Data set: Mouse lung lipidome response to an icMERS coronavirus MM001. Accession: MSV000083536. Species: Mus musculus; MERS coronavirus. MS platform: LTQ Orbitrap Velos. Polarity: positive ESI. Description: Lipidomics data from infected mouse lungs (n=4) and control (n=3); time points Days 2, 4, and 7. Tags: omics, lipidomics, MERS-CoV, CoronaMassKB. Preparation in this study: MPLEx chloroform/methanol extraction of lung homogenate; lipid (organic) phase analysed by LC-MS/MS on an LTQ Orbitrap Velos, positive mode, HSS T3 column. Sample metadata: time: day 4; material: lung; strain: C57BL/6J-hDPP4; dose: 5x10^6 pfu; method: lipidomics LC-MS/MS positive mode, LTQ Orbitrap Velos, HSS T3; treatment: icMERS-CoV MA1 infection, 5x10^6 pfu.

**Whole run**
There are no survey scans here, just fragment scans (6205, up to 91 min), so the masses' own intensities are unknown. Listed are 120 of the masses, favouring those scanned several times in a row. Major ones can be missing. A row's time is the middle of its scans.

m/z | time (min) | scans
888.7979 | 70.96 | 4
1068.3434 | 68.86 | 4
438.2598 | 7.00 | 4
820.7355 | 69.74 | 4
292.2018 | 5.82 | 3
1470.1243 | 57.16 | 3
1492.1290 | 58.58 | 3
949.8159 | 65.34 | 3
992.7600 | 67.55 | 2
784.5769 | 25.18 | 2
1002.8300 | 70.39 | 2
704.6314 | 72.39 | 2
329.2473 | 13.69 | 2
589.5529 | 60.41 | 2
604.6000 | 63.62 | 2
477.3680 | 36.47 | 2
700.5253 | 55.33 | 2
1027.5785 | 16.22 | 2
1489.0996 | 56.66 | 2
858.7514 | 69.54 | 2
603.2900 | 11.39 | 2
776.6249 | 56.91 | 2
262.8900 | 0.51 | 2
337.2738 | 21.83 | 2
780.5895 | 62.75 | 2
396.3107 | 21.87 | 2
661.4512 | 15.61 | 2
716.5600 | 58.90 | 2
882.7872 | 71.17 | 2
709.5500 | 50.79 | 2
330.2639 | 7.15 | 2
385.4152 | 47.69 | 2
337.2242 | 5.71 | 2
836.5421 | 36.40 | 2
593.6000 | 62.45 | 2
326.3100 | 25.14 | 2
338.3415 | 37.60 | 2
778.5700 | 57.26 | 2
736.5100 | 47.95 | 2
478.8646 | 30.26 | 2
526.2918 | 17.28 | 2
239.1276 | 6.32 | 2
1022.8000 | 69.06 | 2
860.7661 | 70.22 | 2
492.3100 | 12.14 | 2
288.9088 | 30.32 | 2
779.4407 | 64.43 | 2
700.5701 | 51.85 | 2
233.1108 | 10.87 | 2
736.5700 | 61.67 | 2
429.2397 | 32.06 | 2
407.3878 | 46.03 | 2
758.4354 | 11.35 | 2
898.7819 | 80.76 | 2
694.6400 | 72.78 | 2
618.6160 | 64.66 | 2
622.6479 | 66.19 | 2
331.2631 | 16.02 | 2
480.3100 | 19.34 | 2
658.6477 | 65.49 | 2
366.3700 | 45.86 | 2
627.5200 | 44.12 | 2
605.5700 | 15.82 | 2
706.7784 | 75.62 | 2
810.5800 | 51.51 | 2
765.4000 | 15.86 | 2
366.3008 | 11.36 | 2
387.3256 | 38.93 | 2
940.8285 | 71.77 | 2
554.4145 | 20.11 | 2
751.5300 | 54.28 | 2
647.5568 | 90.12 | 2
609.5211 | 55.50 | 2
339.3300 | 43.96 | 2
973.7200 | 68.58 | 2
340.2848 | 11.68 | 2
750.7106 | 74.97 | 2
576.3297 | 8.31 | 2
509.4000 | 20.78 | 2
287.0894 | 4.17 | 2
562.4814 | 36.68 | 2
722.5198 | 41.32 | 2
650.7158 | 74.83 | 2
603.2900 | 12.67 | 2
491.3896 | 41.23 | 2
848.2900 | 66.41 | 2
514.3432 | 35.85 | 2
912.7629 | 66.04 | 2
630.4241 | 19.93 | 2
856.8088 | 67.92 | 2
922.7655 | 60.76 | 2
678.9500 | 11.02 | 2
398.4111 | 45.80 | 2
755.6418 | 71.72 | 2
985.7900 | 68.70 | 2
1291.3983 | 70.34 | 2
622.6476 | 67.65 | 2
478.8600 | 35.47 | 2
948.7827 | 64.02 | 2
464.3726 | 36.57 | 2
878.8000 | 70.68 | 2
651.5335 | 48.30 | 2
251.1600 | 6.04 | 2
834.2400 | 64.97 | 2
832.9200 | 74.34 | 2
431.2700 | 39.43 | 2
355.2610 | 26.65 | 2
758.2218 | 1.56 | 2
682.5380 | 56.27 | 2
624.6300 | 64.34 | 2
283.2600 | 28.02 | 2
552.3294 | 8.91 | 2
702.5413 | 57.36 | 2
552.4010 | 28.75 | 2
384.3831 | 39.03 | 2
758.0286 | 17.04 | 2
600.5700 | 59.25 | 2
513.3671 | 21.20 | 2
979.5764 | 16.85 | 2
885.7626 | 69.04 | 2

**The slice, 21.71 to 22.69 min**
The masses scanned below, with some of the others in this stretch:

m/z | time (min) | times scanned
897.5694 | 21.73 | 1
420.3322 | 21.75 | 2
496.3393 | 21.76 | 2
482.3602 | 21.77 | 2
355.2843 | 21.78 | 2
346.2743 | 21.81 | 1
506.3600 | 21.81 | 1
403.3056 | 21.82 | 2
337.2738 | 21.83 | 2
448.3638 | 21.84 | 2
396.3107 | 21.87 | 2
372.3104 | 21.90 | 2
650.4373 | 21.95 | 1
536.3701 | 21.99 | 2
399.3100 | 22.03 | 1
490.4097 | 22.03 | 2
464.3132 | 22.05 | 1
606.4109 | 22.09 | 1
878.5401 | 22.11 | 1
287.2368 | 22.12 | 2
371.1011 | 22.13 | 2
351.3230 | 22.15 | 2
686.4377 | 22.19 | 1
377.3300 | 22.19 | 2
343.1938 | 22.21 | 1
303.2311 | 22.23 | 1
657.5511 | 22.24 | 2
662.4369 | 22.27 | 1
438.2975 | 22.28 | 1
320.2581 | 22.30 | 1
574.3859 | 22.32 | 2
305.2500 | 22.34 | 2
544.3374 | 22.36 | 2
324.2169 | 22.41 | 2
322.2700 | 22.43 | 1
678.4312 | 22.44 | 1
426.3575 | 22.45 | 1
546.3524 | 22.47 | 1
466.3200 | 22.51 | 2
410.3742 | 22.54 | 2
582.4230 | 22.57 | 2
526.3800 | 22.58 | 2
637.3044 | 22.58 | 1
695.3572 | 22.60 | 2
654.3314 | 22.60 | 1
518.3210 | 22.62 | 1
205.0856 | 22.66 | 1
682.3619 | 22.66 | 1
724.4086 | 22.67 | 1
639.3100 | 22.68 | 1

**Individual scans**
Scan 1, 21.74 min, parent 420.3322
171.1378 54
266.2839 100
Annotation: Best ion formula, uncertain: C22H46NO6+. (p = 0.65).
Annotated peaks: 266.2839 = C18H36N+; 171.1378 = C10H19O2+

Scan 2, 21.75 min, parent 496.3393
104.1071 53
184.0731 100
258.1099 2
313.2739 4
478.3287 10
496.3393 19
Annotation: Level 3: LPC 16:0 | C24H50NO7P | [M+H]+. The spectrum gives chain length, not branching or attachment site.
Annotated peaks: 496.3393 = C24H51NO7P+ (precursor); 478.3287 = C24H49NO6P+ loss of H2O; 184.0731 = C5H15NO4P+; 104.1071 = C5H14NO+

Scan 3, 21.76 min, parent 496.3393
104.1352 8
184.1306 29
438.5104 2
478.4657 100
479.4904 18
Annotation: Composition C24H51NO7P+; not identified further. A better scan would help confirm this. Much of the strong signal is not assigned to this ion.

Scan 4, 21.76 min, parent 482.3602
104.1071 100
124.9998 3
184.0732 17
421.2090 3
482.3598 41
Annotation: Likely the lipid LPC O-16:0 (C24H52NO6P, [M+H]+). (p = 0.83).
Annotated peaks: 482.3598 = C24H53NO6P+ (precursor); 184.0732 = C5H15NO4P+; 104.1071 = C5H14NO+

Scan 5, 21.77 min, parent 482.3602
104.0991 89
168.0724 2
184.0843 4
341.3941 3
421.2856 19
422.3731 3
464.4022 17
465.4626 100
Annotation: Composition C24H53NO6P+; not identified further. A better scan would help confirm this. Much of the strong signal is not assigned to this ion.

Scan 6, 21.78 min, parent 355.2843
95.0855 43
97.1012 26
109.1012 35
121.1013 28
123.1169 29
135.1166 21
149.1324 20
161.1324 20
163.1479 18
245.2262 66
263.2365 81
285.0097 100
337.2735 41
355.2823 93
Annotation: Composition C21H39O4+; not identified further. (p = 0.97).
Annotated peaks: 355.2823 = C21H39O4+ (precursor); 337.2735 = C21H37O3+ loss of H2O; 263.2365 = C18H31O+ loss of C3H8O3; 245.2262 = C18H29+; 163.1479 = C12H19+; 161.1324 = C12H17+; 149.1324 = C11H17+; 135.1166 = C10H15+; 123.1169 = C9H15+; 121.1013 = C9H13+; 109.1012 = C8H13+; 97.1012 = C7H13+; 95.0855 = C7H11+

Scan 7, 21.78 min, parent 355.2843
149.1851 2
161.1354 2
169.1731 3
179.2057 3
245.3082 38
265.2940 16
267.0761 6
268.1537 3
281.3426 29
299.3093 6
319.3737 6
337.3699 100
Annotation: Composition C21H39O4+; not identified further. A better scan would help confirm this. Much of the strong signal is not assigned to this ion.

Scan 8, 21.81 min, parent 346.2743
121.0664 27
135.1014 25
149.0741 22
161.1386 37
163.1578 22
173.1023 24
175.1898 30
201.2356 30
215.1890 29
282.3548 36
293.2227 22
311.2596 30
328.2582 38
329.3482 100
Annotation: Best ion formula, uncertain: C22H36NO2+. Much of the strong signal is not assigned to this ion.

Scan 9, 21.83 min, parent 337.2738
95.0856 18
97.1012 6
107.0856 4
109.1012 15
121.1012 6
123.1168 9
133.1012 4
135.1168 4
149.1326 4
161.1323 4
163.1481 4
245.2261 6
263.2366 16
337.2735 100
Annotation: Composition C21H37O3+; not identified further. (p = 1.00).
Annotated peaks: 337.2735 = C21H37O3+ (precursor); 263.2366 = C18H31O+ loss of C3H6O2; 245.2261 = C18H29+ loss of C3H8O3; 163.1481 = C12H19+; 161.1323 = C12H17+; 149.1326 = C11H17+; 135.1168 = C10H15+; 133.1012 = C10H13+; 123.1168 = C9H15+; 121.1012 = C9H13+; 109.1012 = C8H13+; 107.0856 = C8H11+; 97.1012 = C7H13+; 95.0856 = C7H11+

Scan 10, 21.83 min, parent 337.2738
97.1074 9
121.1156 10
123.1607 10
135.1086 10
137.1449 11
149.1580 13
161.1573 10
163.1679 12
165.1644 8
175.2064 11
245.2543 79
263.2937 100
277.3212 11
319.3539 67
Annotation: Composition C21H37O3+; not identified further. A better scan would help confirm this. Much of the strong signal is not assigned to this ion.

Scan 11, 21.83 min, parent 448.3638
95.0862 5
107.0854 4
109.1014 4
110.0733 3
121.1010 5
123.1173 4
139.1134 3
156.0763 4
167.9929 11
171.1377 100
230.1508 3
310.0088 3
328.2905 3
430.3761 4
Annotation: Best ion formula, uncertain: C24H50NO6+. (p = 0.73).
Annotated peaks: 171.1377 = C10H19O2+; 121.1010 = C9H13+; 95.0862 = C7H11+

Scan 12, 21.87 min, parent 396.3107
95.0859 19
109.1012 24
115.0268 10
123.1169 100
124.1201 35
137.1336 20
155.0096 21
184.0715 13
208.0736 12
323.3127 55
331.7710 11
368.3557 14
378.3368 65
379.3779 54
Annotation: Best ion formula, uncertain: C23H42NO4+.

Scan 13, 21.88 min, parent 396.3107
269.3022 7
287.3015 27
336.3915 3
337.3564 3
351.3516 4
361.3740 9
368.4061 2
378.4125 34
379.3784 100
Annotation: Best ion formula, uncertain: C23H42NO4+. A better scan would help confirm this. Much of the strong signal is not assigned to this ion.

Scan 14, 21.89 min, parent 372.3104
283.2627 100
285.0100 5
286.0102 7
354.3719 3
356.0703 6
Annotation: Best ion formula, uncertain: C21H42NO4+. A better scan would help confirm this. (p = 0.80).
Annotated peaks: 283.2627 = C18H35O2+ loss of C3H7NO2

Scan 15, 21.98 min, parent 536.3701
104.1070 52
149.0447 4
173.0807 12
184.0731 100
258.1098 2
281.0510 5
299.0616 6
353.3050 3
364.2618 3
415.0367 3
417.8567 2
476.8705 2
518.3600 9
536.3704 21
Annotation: Lipid: LPC 19:1 (C27H54NO7P, [M+H]+).
Annotated peaks: 536.3704 = C27H55NO7P+ (precursor); 518.3600 = C27H53NO6P+ loss of H2O; 184.0731 = C5H15NO4P+; 173.0807 = C8H13O4+; 104.1070 = C5H14NO+

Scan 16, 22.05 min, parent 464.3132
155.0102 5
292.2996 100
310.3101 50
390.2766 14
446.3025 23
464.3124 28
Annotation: Lipid LPE O-18:2 (C23H46NO6P, [M+H]+); chains and positions are not fixed. (p = 0.95).
Annotated peaks: 464.3124 = C23H47NO6P+ (precursor); 446.3025 = C23H45NO5P+ loss of H2O; 390.2766 = C20H41NO4P+ loss of C3H6O2; 310.3101 = C20H40NO+; 292.2996 = C20H38N+; 155.0102 = C3H8O5P+

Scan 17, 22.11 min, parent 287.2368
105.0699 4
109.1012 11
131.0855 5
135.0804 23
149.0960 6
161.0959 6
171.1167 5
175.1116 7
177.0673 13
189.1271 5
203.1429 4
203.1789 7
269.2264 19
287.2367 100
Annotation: Tentatively the lipid FA 20:4 (C20H32O2, [M+H-H2O]+). (p = 0.57).
Annotated peaks: 287.2367 = C20H31O+ (precursor); 269.2264 = C20H29+ loss of H2O; 203.1789 = C15H23+ loss of C5H8O; 203.1429 = C14H19O+ loss of C6H12; 189.1271 = C13H17O+ loss of C7H14; 175.1116 = C12H15O+; 171.1167 = C13H15+; 161.0959 = C11H13O+; 149.0960 = C10H13O+; 135.0804 = C9H11O+; 131.0855 = C10H11+; 109.1012 = C8H13+; 105.0699 = C8H9+

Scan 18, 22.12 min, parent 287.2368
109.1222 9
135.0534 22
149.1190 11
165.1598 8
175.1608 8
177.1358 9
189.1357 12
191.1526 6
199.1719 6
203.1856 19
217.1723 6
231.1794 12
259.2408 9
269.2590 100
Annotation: Composition C20H31O+; not identified further. A better scan would help confirm this. Much of the strong signal is not assigned to this ion.

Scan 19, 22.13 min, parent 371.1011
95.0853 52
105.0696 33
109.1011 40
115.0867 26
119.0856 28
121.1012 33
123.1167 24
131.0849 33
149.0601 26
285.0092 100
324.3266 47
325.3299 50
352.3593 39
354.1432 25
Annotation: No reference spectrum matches. No confident formula. Small ions: 123.1167 C9H15+, 121.1012 C9H13+, 119.0856 C9H11+, 115.0867 C5H11N2O+, 109.1011 C8H13+, 105.0696 C8H9+, 95.0853 C7H11+.

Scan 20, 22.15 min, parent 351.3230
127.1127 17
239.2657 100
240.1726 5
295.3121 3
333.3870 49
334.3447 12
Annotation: Best ion formula, uncertain: C19H39N6+. A better scan would help confirm this. Much of the strong signal is not assigned to this ion.

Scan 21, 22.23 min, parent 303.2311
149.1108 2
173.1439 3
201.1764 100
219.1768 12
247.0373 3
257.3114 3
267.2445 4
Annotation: Best ion formula, uncertain: C20H31O2+. This ion alone may not settle the call. Much of the strong signal is not assigned to this ion.

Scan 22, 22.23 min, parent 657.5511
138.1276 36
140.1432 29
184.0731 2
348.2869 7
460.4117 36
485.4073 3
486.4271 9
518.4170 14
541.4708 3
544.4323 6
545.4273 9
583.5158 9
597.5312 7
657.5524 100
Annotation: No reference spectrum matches. No confident formula. Neutral losses: C2H4O2 to 597.5312. Small ions: 140.1432 C9H18N+, 138.1276 C9H16N+.

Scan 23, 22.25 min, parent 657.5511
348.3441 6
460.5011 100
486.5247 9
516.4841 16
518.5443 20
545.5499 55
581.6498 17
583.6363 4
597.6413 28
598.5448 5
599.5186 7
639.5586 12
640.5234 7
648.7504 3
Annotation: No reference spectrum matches. Formula candidates: C36H73N4O6+, score 0.27.

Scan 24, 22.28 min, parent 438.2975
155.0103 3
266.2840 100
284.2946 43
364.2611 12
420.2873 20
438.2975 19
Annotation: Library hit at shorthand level: LPE O-16:1 | C21H44NO6P | [M+H]+.
Annotated peaks: 438.2975 = C21H45NO6P+ (precursor); 420.2873 = C21H43NO5P+ loss of H2O; 364.2611 = C18H39NO4P+ loss of C3H6O2; 284.2946 = C18H38NO+; 266.2840 = C18H36N+; 155.0103 = C3H8O5P+

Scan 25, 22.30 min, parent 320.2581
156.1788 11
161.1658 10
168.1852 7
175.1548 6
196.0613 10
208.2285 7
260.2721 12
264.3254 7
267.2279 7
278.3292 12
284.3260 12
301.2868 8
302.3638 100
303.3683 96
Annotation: Best ion formula, uncertain: C20H34NO2+.

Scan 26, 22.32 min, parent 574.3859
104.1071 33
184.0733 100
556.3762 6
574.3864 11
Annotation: Lipid: LPC 22:3 (C30H56NO7P, [M+H]+).
Annotated peaks: 574.3864 = C30H57NO7P+ (precursor); 556.3762 = C30H55NO6P+ loss of H2O; 184.0733 = C5H15NO4P+; 104.1071 = C5H14NO+

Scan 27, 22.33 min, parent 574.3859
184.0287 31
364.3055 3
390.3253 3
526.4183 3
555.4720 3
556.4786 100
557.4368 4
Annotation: Composition C30H57NO7P+; not identified further. A better scan would help confirm this. Much of the strong signal is not assigned to this ion.

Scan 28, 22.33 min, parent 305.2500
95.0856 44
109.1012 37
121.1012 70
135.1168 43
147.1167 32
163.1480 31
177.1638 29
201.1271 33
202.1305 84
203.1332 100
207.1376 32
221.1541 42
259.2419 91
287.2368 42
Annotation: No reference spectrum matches. No confident formula. Small ions: 95.0856 C7H11+.

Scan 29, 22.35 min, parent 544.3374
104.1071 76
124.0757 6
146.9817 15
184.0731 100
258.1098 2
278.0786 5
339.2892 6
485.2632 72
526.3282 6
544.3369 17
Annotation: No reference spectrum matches. Formula candidates: C26H52NNaO7P+, score 0.72. Top candidate: [M+Na]+ of C26H52NO7P. Assuming C26H52NNaO7P+: peaks explained: 526.3282 C26H50NNaO6P+, 485.2632 C23H43NaO7P+, 146.9817 C2H5NaO4P+, 124.0757 C7H10NO+, 104.1071 C5H14NO+. Neutral losses: C3H9N to 485.2632.

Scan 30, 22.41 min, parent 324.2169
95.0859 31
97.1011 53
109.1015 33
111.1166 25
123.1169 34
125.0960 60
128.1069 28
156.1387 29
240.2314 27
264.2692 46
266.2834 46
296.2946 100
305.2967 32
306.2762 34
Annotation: Best ion formula, uncertain: C18H30NO4+. This spectrum alone may not be enough to confirm it. (p = 0.64).
Annotated peaks: 240.2314 = C15H30NO+ loss of C3O3; 156.1387 = C9H18NO+; 128.1069 = C7H14NO+; 125.0960 = C8H13O+; 123.1169 = C9H15+; 111.1166 = C8H15+; 109.1015 = C8H13+; 97.1011 = C7H13+; 95.0859 = C7H11+

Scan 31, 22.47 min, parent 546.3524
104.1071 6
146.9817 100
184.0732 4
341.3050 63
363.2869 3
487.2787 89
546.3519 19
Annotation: Level 3: C26H54NO7P | [M+Na]+ | LPC 18:0 or isomer.
Annotated peaks: 546.3519 = C26H54NNaO7P+ (precursor); 487.2787 = C23H45NaO7P+ loss of C3H9N; 341.3050 = C21H41O3+; 146.9817 = C2H5NaO4P+; 104.1071 = C5H14NO+

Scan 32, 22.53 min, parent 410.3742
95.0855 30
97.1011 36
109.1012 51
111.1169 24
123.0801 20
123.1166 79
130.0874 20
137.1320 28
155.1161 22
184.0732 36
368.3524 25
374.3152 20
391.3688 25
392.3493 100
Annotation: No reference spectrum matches. No confident formula. Small ions: 137.1320 C10H17+, 130.0874 C6H12NO2+, 123.1166 C9H15+, 111.1169 C8H15+, 109.1012 C8H13+, 97.1011 C7H13+, 95.0855 C7H11+.

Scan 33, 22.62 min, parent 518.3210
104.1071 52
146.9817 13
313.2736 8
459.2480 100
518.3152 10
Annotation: Lipid LPC 16:0 (C24H50NO7P, [M+Na]+); chains and positions are not fixed. (p = 0.97).
Annotated peaks: 518.3152 = C24H50NNaO7P+ (precursor); 459.2480 = C21H41NaO7P+ loss of C3H9N; 313.2736 = C19H37O3+; 146.9817 = C2H5NaO4P+; 104.1071 = C5H14NO+

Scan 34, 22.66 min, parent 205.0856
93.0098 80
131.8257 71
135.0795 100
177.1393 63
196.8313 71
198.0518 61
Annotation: Best ion formula, uncertain: C12H13O3+.

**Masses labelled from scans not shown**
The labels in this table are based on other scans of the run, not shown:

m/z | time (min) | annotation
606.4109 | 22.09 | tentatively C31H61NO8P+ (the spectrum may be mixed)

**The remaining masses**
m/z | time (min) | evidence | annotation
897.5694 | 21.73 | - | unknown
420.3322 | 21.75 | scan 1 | tentatively C22H46NO6+
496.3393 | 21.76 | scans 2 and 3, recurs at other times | LPC 16:0, C24H50NO7P [M+H]+ (perhaps background, or a peak's tail)
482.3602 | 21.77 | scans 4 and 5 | likely LPC O-16:0, C24H52NO6P [M+H]+
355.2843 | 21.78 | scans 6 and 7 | C21H39O4+
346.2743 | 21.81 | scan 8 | tentatively C22H36NO2+ (the spectrum may be mixed)
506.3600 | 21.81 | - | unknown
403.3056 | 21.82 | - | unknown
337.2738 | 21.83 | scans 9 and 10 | C21H37O3+
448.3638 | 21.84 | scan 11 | tentatively C24H50NO6+
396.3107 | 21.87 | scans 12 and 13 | tentatively C23H42NO4+
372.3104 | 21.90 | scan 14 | tentatively C21H42NO4+
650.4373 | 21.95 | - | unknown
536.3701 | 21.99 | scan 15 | LPC 19:1, C27H54NO7P [M+H]+
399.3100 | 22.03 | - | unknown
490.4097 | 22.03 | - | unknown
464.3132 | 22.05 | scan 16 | LPE O-18:2, C23H46NO6P [M+H]+
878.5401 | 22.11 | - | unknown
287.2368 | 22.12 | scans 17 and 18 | tentatively FA 20:4, C20H32O2 [M+H-H2O]+
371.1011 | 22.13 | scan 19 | unknown
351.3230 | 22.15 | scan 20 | tentatively C19H39N6+ (the spectrum may be mixed)
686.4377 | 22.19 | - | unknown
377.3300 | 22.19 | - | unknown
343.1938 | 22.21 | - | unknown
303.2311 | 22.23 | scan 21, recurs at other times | tentatively C20H31O2+ (the spectrum may be mixed) (perhaps background, or a peak's tail)
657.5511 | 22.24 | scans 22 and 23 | unknown
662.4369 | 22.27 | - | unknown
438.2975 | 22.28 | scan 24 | putatively LPE O-16:1, C21H44NO6P [M+H]+
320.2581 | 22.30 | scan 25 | tentatively C20H34NO2+
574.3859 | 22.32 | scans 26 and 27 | LPC 22:3, C30H56NO7P [M+H]+
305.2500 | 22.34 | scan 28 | unknown
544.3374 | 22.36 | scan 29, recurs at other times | unknown (perhaps background, or a peak's tail)
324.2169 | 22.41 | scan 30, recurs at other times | tentatively C18H30NO4+ (perhaps background, or a peak's tail)
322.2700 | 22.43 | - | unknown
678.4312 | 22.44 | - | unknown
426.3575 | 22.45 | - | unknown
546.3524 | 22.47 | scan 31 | tentatively LPC 18:0 or an isomer, C26H54NO7P [M+Na]+
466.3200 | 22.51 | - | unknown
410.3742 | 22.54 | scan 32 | unknown
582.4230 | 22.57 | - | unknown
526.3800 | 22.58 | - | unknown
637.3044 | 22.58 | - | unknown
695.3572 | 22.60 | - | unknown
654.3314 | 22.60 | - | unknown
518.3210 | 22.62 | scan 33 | LPC 16:0, C24H50NO7P [M+Na]+
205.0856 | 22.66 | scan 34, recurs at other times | tentatively C12H13O3+ (perhaps background, or a peak's tail)
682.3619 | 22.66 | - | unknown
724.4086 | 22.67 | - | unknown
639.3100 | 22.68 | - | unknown